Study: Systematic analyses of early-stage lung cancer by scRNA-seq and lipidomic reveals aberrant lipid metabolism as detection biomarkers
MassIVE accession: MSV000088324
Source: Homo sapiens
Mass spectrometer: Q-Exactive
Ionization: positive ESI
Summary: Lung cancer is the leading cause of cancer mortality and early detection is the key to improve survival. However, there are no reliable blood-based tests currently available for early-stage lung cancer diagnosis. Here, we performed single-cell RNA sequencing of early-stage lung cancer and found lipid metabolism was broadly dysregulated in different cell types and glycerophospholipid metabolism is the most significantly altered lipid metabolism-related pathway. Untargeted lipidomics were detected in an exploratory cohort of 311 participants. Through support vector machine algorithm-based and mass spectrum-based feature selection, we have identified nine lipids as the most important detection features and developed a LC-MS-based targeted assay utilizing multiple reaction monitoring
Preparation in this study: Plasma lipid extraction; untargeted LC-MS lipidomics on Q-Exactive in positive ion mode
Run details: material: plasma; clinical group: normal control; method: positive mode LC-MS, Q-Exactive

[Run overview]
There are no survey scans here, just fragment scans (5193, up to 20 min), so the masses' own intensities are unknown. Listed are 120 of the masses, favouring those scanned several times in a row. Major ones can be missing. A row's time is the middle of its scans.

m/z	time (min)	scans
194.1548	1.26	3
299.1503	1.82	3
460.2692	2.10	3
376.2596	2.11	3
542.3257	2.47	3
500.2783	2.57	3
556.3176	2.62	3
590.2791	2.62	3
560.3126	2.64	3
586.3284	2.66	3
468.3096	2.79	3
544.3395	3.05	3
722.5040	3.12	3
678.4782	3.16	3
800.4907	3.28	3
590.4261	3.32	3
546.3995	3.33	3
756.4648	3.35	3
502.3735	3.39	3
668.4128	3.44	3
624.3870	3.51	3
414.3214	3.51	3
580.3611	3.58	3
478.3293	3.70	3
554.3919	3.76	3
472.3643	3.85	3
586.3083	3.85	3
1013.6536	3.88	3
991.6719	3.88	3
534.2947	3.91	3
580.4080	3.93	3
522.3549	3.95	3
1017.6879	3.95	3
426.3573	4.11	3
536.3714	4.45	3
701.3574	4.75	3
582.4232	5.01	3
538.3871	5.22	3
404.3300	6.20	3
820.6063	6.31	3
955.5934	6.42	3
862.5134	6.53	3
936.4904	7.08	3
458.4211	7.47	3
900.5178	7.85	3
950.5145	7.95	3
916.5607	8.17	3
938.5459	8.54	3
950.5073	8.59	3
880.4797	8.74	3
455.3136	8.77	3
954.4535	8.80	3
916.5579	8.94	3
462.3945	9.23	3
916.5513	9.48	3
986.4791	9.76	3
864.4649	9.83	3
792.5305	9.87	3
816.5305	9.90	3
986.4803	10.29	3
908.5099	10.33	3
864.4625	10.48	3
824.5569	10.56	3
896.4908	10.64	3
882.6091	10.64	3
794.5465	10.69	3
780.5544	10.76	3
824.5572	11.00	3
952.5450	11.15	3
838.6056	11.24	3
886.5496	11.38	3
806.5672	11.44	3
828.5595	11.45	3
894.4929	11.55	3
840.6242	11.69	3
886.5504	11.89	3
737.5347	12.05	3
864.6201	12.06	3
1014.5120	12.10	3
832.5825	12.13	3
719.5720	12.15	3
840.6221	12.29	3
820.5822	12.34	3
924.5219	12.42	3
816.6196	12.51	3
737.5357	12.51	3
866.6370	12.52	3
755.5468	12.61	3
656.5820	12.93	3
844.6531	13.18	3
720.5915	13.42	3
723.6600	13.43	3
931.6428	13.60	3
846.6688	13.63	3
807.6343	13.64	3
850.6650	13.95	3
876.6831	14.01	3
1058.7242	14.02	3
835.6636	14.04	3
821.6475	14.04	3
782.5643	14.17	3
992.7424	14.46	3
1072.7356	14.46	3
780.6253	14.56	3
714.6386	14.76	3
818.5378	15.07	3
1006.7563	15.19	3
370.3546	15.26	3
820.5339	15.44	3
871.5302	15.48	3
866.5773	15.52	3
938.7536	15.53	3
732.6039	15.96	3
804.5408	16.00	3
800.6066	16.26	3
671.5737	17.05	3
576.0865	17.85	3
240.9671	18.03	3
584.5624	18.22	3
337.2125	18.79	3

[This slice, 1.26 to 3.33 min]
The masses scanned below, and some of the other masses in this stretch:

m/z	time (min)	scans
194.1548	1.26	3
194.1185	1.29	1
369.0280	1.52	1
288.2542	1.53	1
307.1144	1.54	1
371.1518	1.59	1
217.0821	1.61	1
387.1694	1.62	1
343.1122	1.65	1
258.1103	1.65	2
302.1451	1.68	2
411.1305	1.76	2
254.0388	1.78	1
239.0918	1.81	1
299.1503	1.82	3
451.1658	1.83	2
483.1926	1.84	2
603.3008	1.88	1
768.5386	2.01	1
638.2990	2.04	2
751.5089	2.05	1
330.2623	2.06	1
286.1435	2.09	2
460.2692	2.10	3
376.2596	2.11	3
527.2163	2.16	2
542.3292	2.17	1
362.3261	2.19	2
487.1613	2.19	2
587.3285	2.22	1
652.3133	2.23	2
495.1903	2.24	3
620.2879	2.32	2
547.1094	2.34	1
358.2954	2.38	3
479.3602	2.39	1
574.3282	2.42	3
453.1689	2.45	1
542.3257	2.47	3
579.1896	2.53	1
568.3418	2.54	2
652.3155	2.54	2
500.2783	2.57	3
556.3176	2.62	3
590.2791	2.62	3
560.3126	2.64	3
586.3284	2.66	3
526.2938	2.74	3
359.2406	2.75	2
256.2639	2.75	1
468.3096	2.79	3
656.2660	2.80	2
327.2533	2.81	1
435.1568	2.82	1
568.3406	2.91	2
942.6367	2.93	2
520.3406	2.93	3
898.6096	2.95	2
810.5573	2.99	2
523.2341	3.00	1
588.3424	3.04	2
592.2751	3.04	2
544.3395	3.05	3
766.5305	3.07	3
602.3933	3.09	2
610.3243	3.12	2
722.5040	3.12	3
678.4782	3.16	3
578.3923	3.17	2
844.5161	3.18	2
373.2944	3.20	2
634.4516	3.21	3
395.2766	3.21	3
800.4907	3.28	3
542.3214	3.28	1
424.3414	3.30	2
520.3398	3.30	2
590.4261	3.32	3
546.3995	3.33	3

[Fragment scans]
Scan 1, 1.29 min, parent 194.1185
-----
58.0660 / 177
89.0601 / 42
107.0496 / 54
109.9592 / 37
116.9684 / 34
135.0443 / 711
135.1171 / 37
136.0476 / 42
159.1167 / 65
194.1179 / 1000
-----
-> Composition C11H16NO2+; not identified further.
Annotated peaks:
194.1179 C11H16NO2+ precursor
135.1171 C10H15+
135.0443 C8H7O2+
107.0496 C7H7O+
58.0660 C3H8N+

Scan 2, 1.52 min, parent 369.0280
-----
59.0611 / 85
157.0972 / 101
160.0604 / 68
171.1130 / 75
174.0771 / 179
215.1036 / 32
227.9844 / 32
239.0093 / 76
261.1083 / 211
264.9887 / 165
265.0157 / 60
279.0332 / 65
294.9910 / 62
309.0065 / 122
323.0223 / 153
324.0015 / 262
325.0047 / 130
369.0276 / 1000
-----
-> Fragments with one fitting formula: 59.0611 C2H7N2+.

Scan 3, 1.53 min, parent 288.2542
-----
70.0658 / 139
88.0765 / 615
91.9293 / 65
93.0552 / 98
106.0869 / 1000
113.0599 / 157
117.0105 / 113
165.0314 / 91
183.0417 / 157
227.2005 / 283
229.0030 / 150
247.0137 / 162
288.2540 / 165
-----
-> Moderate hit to Lauryl diethanolamide, C(CC)CCCCCCCCC(=O)N(CCO)CCO; C16H33NO3 as [M+H]+. The formula is firmer than the structure. Chain, branch and double-bond positions are not determined. Compound class: Fatty Acyls.
Annotated peaks:
288.2540 C16H34NO3+ precursor
227.2005 C14H27O2+
106.0869 C4H12NO2+
88.0765 C4H10NO+
70.0658 C4H8N+

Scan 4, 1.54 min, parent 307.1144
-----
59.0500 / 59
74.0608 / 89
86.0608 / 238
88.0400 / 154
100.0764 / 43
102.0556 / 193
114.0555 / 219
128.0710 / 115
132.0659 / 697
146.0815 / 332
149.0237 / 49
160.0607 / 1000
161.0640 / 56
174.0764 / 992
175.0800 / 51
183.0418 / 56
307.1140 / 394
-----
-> Ion C11H19N2O8+, likely [M+H]+ of C11H18N2O8; structure open. Class: Carboxylic acids and derivatives.
Annotated peaks:
307.1140 C11H19N2O8+ precursor
174.0764 C7H12NO4+
160.0607 C6H10NO4+
149.0237 C8H5O3+
146.0815 C6H12NO3+
132.0659 C5H10NO3+
128.0710 C6H10NO2+
114.0555 C5H8NO2+
102.0556 C4H8NO2+
100.0764 C5H10NO+
88.0400 C3H6NO2+
86.0608 C4H8NO+
74.0608 C3H8NO+
59.0500 C3H7O+
Candidates for C11H18N2O8 [M+H]+, with the chance of each:
CC(C(=O)O)N(CCN(CC(=O)O)CC(=O)O)CC(=O)O, p=35%
CC(CN(CC(=O)O)CC(=O)O)N(CC(=O)O)CC(=O)O, p=9%
O=C(O)CN(CCCN(CC(=O)O)CC(=O)O)CC(=O)O, p=5%
something else, p=51%

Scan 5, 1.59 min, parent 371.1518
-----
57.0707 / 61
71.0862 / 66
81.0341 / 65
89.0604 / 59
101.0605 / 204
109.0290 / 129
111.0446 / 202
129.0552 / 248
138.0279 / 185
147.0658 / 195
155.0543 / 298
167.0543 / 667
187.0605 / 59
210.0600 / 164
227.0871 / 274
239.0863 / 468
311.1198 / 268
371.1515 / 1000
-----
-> Fragments with one fitting formula: 89.0604 C4H9O2+, 71.0862 C5H11+, 57.0707 C4H9+.

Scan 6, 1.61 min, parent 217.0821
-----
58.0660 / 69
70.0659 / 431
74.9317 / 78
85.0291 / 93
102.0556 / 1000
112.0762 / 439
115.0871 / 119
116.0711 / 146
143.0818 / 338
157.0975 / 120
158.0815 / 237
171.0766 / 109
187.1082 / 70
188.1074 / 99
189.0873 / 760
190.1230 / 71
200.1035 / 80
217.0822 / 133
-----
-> Ion C8H13N2O5+, likely [M+H]+ of C8H12N2O5; structure open. Class: Carboxylic acids and derivatives.
Annotated peaks:
217.0822 C8H13N2O5+ precursor
189.0873 C7H13N2O4+
171.0766 C7H11N2O3+
158.0815 C7H12NO3+
143.0818 C6H11N2O2+
116.0711 C5H10NO2+
115.0871 C5H11N2O+
112.0762 C6H10NO+
102.0556 C4H8NO2+
85.0291 C4H5O2+
70.0659 C4H8N+
58.0660 C3H8N+
Candidates, with the chance of each:
Ethylenediaminetriacetic acid, O=C(O)CNCCN(CC(=O)O)CC(=O)O as [M+H-H2O]+, p=6%
2-[4-(carboxymethyl)-3-oxopiperazin-1-yl]acetic acid, O=C(O)CN1CCN(CC(=O)O)C(=O)C1 as [M+H]+, p=4%
something else, p=90%

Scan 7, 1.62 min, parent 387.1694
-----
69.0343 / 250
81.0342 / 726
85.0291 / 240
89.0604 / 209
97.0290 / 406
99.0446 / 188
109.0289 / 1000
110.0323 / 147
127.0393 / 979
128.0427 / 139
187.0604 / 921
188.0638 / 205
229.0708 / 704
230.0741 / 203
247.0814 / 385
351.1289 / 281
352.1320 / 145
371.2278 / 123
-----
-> Fragments with one fitting formula: 89.0604 C4H9O2+, 85.0291 C4H5O2+, 69.0343 C4H5O+. Commonly read as 89.0604 (polyethylene glycol unit), though other structures fit.

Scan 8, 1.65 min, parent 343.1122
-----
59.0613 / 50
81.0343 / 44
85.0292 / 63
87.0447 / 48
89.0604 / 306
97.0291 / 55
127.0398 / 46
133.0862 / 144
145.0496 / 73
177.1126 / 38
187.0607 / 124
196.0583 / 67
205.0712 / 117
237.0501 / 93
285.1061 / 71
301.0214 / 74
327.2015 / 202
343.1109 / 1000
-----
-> Fragments with one fitting formula: 89.0604 C4H9O2+, 87.0447 C4H7O2+, 85.0292 C4H5O2+, 81.0343 C5H5O+, 59.0613 C2H7N2+. Commonly read as 89.0604 (polyethylene glycol unit), though other structures fit.

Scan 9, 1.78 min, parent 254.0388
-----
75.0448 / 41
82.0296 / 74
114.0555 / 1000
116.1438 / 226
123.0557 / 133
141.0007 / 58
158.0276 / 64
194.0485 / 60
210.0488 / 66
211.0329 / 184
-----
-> Level 4: C8H10F2NO4P | [M+H]+.
Annotated peaks:
211.0329 C7H10F2O3P+

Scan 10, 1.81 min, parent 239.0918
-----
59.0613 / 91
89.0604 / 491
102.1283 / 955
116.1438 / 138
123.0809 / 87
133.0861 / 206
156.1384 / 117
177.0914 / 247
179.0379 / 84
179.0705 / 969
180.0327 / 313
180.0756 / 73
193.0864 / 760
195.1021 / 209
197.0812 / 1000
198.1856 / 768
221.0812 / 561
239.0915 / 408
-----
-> Ion C12H15O5+, likely [M+H]+ of C12H14O5; structure open.
Annotated peaks:
239.0915 C12H15O5+ precursor
221.0812 C12H13O4+
197.0812 C10H13O4+
195.1021 C11H15O3+
193.0864 C11H13O3+
179.0705 C10H11O3+
177.0914 C11H13O2+
123.0809 C8H11O+
89.0604 C4H9O2+

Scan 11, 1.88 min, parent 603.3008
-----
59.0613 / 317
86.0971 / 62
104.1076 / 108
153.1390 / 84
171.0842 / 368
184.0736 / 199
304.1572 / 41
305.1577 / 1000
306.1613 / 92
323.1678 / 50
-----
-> Fragments with one fitting formula: 153.1390 C9H17N2+, 104.1076 C5H14NO+, 86.0971 C5H12N+, 59.0613 C2H7N2+.

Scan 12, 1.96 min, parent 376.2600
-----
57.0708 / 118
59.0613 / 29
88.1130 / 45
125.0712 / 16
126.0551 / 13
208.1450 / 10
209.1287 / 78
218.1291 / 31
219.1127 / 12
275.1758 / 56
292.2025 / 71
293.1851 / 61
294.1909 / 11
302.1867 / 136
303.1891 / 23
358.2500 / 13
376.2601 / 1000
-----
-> Composition C21H34N3O3+; not identified further. Class: Benzene and substituted derivatives.
Annotated peaks:
376.2601 C21H34N3O3+ precursor
358.2500 C21H32N3O2+
302.1867 C17H24N3O2+
292.2025 C16H26N3O2+
275.1758 C16H23N2O2+
219.1127 C12H15N2O2+
218.1291 C12H16N3O+
209.1287 C11H17N2O2+
208.1450 C11H18N3O+
126.0551 C6H8NO2+
125.0712 C6H9N2O+
88.1130 C5H14N+
59.0613 C2H7N2+
57.0708 C4H9+

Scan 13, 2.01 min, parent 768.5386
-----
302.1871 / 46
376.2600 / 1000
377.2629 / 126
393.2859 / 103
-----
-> [2M+NH4]+ of C21H33N3O3; best candidate, uncertain: CC(C)(C)C(=O)Nc1cc(NC(=O)C(C)(C)C)cc(NC(=O)C(C)(C)C)c1. Another ion of the same compound would help confirm this.
Annotated peaks:
302.1871 C17H24N3O2+

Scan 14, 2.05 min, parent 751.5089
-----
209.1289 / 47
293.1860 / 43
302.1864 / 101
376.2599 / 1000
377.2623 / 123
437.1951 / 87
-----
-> Comes out with scan 13, and the two masses fit one molecule, C21H33N3O3, as [2M+NH4]+ there and [2M+H]+ here. So this ion is probably C42H67N6O6+.
Annotated peaks:
437.1951 C22H25N6O4+
209.1289 C11H17N2O2+

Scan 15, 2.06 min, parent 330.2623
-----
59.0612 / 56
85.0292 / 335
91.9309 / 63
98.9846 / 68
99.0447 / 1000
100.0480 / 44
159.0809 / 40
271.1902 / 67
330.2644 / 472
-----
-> Composition C18H36NO4+; not identified further. Class: Fatty Acyls.
Annotated peaks:
330.2644 C18H36NO4+ precursor
271.1902 C15H27O4+
159.0809 C11H11O+
99.0447 C5H7O2+
85.0292 C4H5O2+

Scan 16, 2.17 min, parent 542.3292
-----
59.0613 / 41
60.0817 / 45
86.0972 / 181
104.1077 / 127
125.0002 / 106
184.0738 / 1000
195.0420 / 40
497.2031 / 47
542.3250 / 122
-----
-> Composition C28H49NO7P+; not identified further. Class: Glycerophospholipids.
Annotated peaks:
542.3250 C28H49NO7P+ precursor
195.0420 C6H12O5P+
125.0002 C2H6O4P+
104.1077 C5H14NO+
86.0972 C5H12N+
60.0817 C3H10N+

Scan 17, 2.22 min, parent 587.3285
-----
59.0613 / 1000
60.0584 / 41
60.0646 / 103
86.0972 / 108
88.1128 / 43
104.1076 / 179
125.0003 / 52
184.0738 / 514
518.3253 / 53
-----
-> Fragments with one fitting formula: 104.1076 C5H14NO+, 86.0972 C5H12N+, 59.0613 C2H7N2+. Commonly read as 104.1076 (choline), though other structures fit.

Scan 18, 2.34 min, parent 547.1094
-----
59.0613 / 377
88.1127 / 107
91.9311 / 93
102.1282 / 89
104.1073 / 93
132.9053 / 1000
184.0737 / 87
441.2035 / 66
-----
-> Fragments with one fitting formula: 104.1073 C5H14NO+, 102.1282 C6H16N+, 88.1127 C5H14N+, 59.0613 C2H7N2+.

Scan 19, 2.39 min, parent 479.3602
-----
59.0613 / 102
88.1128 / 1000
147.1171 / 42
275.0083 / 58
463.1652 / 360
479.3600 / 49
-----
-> Fragments with one fitting formula: 88.1128 C5H14N+, 59.0613 C2H7N2+.

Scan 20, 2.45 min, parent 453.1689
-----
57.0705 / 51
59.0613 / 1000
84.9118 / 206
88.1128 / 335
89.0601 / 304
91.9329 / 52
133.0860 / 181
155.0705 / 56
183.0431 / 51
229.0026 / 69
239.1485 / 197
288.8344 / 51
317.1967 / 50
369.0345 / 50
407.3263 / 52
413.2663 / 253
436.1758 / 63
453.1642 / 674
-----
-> Fragments with one fitting formula: 89.0601 C4H9O2+, 88.1128 C5H14N+, 59.0613 C2H7N2+, 57.0705 C4H9+. Commonly read as 89.0601 (polyethylene glycol unit), though other structures fit.

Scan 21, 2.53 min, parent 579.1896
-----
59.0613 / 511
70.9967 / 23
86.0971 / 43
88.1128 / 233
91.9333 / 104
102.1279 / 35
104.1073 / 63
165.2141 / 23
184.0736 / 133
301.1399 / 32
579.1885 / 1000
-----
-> Fragments with one fitting formula: 104.1073 C5H14NO+, 102.1279 C6H16N+, 88.1128 C5H14N+, 86.0971 C5H12N+, 59.0613 C2H7N2+.

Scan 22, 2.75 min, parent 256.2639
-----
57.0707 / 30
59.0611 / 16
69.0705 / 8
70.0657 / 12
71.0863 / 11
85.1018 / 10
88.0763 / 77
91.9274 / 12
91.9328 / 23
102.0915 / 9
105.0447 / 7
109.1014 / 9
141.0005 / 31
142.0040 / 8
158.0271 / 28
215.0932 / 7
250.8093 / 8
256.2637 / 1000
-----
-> Ion C16H34NO+, likely [M+H]+ of C16H33NO; structure open.
Annotated peaks:
256.2637 C16H34NO+ precursor
109.1014 C8H13+
102.0915 C5H12NO+
88.0763 C4H10NO+
85.1018 C6H13+
71.0863 C5H11+
70.0657 C4H8N+
69.0705 C5H9+
57.0707 C4H9+
Candidates for C16H33NO [M+H]+, with the chance of each:
4-Dodecylmorpholine, CCCCCCCCCCCCN1CCOCC1, p=10%
Palmitamide, CCCCCCCCCCCCCCCC(N)=O, p=10%
something else, p=80%

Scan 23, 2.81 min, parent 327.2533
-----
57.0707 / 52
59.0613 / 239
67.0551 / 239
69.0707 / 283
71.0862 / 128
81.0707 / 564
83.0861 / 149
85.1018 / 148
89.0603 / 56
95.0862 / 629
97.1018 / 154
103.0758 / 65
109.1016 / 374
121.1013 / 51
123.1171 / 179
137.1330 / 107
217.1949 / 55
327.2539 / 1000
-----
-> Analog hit: MG 16:1 | [M+H-H2O]+ | delta +15.9949 | +O. Ion formula C19H35O4+. The link is tentative.
Annotated peaks:
327.2539 C19H35O4+ precursor
137.1330 C10H17+
123.1171 C9H15+
121.1013 C9H13+
109.1016 C8H13+
103.0758 C5H11O2+
97.1018 C7H13+
95.0862 C7H11+
85.1018 C6H13+
83.0861 C6H11+
81.0707 C6H9+
71.0862 C5H11+
69.0707 C5H9+
67.0551 C5H7+
57.0707 C4H9+

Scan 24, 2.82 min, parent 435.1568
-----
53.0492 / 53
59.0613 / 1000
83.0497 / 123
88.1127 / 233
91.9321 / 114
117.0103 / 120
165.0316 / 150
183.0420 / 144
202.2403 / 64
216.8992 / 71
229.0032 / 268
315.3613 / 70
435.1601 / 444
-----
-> Ion formula probably C24H28KO5+. Another ion of the same compound would help confirm this.

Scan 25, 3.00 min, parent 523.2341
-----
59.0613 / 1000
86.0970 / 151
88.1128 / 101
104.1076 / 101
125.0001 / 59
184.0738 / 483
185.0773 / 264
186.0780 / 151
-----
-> Fragments with one fitting formula: 104.1076 C5H14NO+, 88.1128 C5H14N+, 86.0970 C5H12N+, 59.0613 C2H7N2+.

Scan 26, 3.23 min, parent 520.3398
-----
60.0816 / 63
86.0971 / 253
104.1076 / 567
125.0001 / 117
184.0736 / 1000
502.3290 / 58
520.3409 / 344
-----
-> Level 3: LPC 18:2 | C26H50NO7P | [M+H]+.
Annotated peaks:
520.3409 C26H51NO7P+ precursor
502.3290 C26H49NO6P+
125.0001 C2H6O4P+
104.1076 C5H14NO+
86.0971 C5H12N+
60.0816 C3H10N+

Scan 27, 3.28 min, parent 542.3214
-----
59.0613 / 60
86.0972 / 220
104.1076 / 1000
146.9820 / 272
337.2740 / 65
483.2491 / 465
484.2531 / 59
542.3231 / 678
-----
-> Elutes with scan 26, and the two masses fit one molecule, C26H50NO7P, as [M+H]+ there and [M+Na]+ here. So this ion is probably C26H50NNaO7P+.
Annotated peaks:
542.3231 C26H50NNaO7P+ precursor
483.2491 C23H41NaO7P+
146.9820 C2H5NaO4P+
104.1076 C5H14NO+
86.0972 C5H12N+

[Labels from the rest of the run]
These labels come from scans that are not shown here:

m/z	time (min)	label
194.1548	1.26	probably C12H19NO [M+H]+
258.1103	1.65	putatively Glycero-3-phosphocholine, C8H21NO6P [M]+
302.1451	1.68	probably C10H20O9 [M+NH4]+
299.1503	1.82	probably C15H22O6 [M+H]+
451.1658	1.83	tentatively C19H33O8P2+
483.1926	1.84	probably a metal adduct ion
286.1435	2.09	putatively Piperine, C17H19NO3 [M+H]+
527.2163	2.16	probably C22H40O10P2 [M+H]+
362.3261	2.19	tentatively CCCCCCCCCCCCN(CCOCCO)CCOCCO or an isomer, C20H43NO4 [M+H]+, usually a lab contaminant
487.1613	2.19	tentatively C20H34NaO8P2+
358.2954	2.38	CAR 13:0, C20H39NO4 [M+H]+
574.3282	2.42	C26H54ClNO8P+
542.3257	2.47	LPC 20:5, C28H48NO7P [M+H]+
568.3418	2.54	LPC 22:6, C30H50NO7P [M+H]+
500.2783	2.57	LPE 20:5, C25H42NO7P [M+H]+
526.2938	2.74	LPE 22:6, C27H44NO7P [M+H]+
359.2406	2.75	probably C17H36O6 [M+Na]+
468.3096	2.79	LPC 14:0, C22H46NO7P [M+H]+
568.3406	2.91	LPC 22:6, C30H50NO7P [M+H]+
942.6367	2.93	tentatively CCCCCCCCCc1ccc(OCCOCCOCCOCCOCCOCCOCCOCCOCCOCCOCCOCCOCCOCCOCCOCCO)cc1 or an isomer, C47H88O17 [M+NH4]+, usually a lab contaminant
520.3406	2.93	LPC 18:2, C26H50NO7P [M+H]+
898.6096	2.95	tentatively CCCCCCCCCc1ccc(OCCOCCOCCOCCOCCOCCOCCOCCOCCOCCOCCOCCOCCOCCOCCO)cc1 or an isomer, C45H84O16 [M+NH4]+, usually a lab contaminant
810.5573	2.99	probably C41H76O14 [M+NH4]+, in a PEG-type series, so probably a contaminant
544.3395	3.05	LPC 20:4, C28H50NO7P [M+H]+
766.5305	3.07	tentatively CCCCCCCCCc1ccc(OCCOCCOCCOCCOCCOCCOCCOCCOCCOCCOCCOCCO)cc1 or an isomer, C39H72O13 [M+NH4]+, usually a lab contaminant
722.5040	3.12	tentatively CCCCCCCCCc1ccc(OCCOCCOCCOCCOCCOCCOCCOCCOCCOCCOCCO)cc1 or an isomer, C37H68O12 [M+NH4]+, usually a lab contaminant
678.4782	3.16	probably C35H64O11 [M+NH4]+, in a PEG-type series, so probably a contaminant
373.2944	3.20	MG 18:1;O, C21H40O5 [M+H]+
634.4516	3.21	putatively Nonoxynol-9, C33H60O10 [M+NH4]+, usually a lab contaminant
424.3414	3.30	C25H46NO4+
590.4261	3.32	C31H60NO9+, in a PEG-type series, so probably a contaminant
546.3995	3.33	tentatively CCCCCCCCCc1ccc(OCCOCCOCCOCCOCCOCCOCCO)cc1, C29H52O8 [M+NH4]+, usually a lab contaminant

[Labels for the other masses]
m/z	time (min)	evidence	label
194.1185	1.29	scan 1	C11H16NO2+
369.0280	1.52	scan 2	unknown
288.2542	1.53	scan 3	tentatively Lauryl diethanolamide or an isomer, C16H33NO3 [M+H]+, usually a lab contaminant
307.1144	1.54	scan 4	probably C11H18N2O8 [M+H]+
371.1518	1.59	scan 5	unknown
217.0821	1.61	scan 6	probably C8H12N2O5 [M+H]+
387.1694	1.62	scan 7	unknown
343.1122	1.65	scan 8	unknown
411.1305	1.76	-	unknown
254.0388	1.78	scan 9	probably C8H10F2NO4P [M+H]+
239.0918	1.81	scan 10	probably C12H14O5 [M+H]+
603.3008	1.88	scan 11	unknown
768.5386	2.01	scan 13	tentatively CC(C)(C)C(=O)Nc1cc(NC(=O)C(C)(C)C)cc(NC(=O)C(C)(C)C)c1, C21H33N3O3 [2M+NH4]+, usually a lab contaminant
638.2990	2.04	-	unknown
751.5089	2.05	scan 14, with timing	probably [2M+H]+ of the molecule that gives 768.5386 (C21H33N3O3), usually a lab contaminant
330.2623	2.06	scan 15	C18H36NO4+
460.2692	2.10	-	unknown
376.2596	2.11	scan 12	C21H34N3O3+
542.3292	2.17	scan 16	C28H49NO7P+
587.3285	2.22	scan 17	unknown
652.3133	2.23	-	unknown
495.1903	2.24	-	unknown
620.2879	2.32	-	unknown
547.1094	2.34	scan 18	unknown
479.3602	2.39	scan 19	unknown
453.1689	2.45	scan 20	unknown
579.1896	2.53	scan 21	unknown
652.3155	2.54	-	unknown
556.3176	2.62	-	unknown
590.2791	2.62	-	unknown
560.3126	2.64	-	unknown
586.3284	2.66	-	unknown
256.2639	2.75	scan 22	probably C16H33NO [M+H]+
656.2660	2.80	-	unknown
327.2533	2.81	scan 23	C19H35O4+
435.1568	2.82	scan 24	tentatively C24H28KO5+
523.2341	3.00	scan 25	unknown
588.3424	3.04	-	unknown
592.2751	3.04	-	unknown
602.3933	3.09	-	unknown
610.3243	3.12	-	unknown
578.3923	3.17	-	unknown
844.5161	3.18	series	probably an ethoxylated polymer, one of a series with steps of C2H4O
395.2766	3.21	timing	probably [M+Na]+ of the molecule that gives 373.2944 (MG 18:1;O)
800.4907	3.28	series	probably an ethoxylated polymer, one of a series with steps of C2H4O
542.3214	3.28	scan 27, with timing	probably [M+Na]+ of the molecule that gives 520.3398 (LPC 18:2)
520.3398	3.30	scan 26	LPC 18:2, C26H50NO7P [M+H]+

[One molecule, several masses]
- At 2.01 min, 2 masses probably come from one molecule, tentatively CC(C)(C)C(=O)Nc1cc(NC(=O)C(C)(C)C)cc(NC(=O)C(C)(C)C)c1 (C21H33N3O3), usually a lab contaminant: 768.5386 [2M+NH4]+ and 751.5089 [2M+H]+.
- At 3.20 min, 2 masses probably come from one molecule, MG 18:1;O (C21H40O5): 373.2944 [M+H]+ and 395.2766 [M+Na]+.
- At 3.30 min, 2 masses probably come from one molecule, LPC 18:2 (C26H50NO7P): 520.3398 [M+H]+ and 542.3214 [M+Na]+.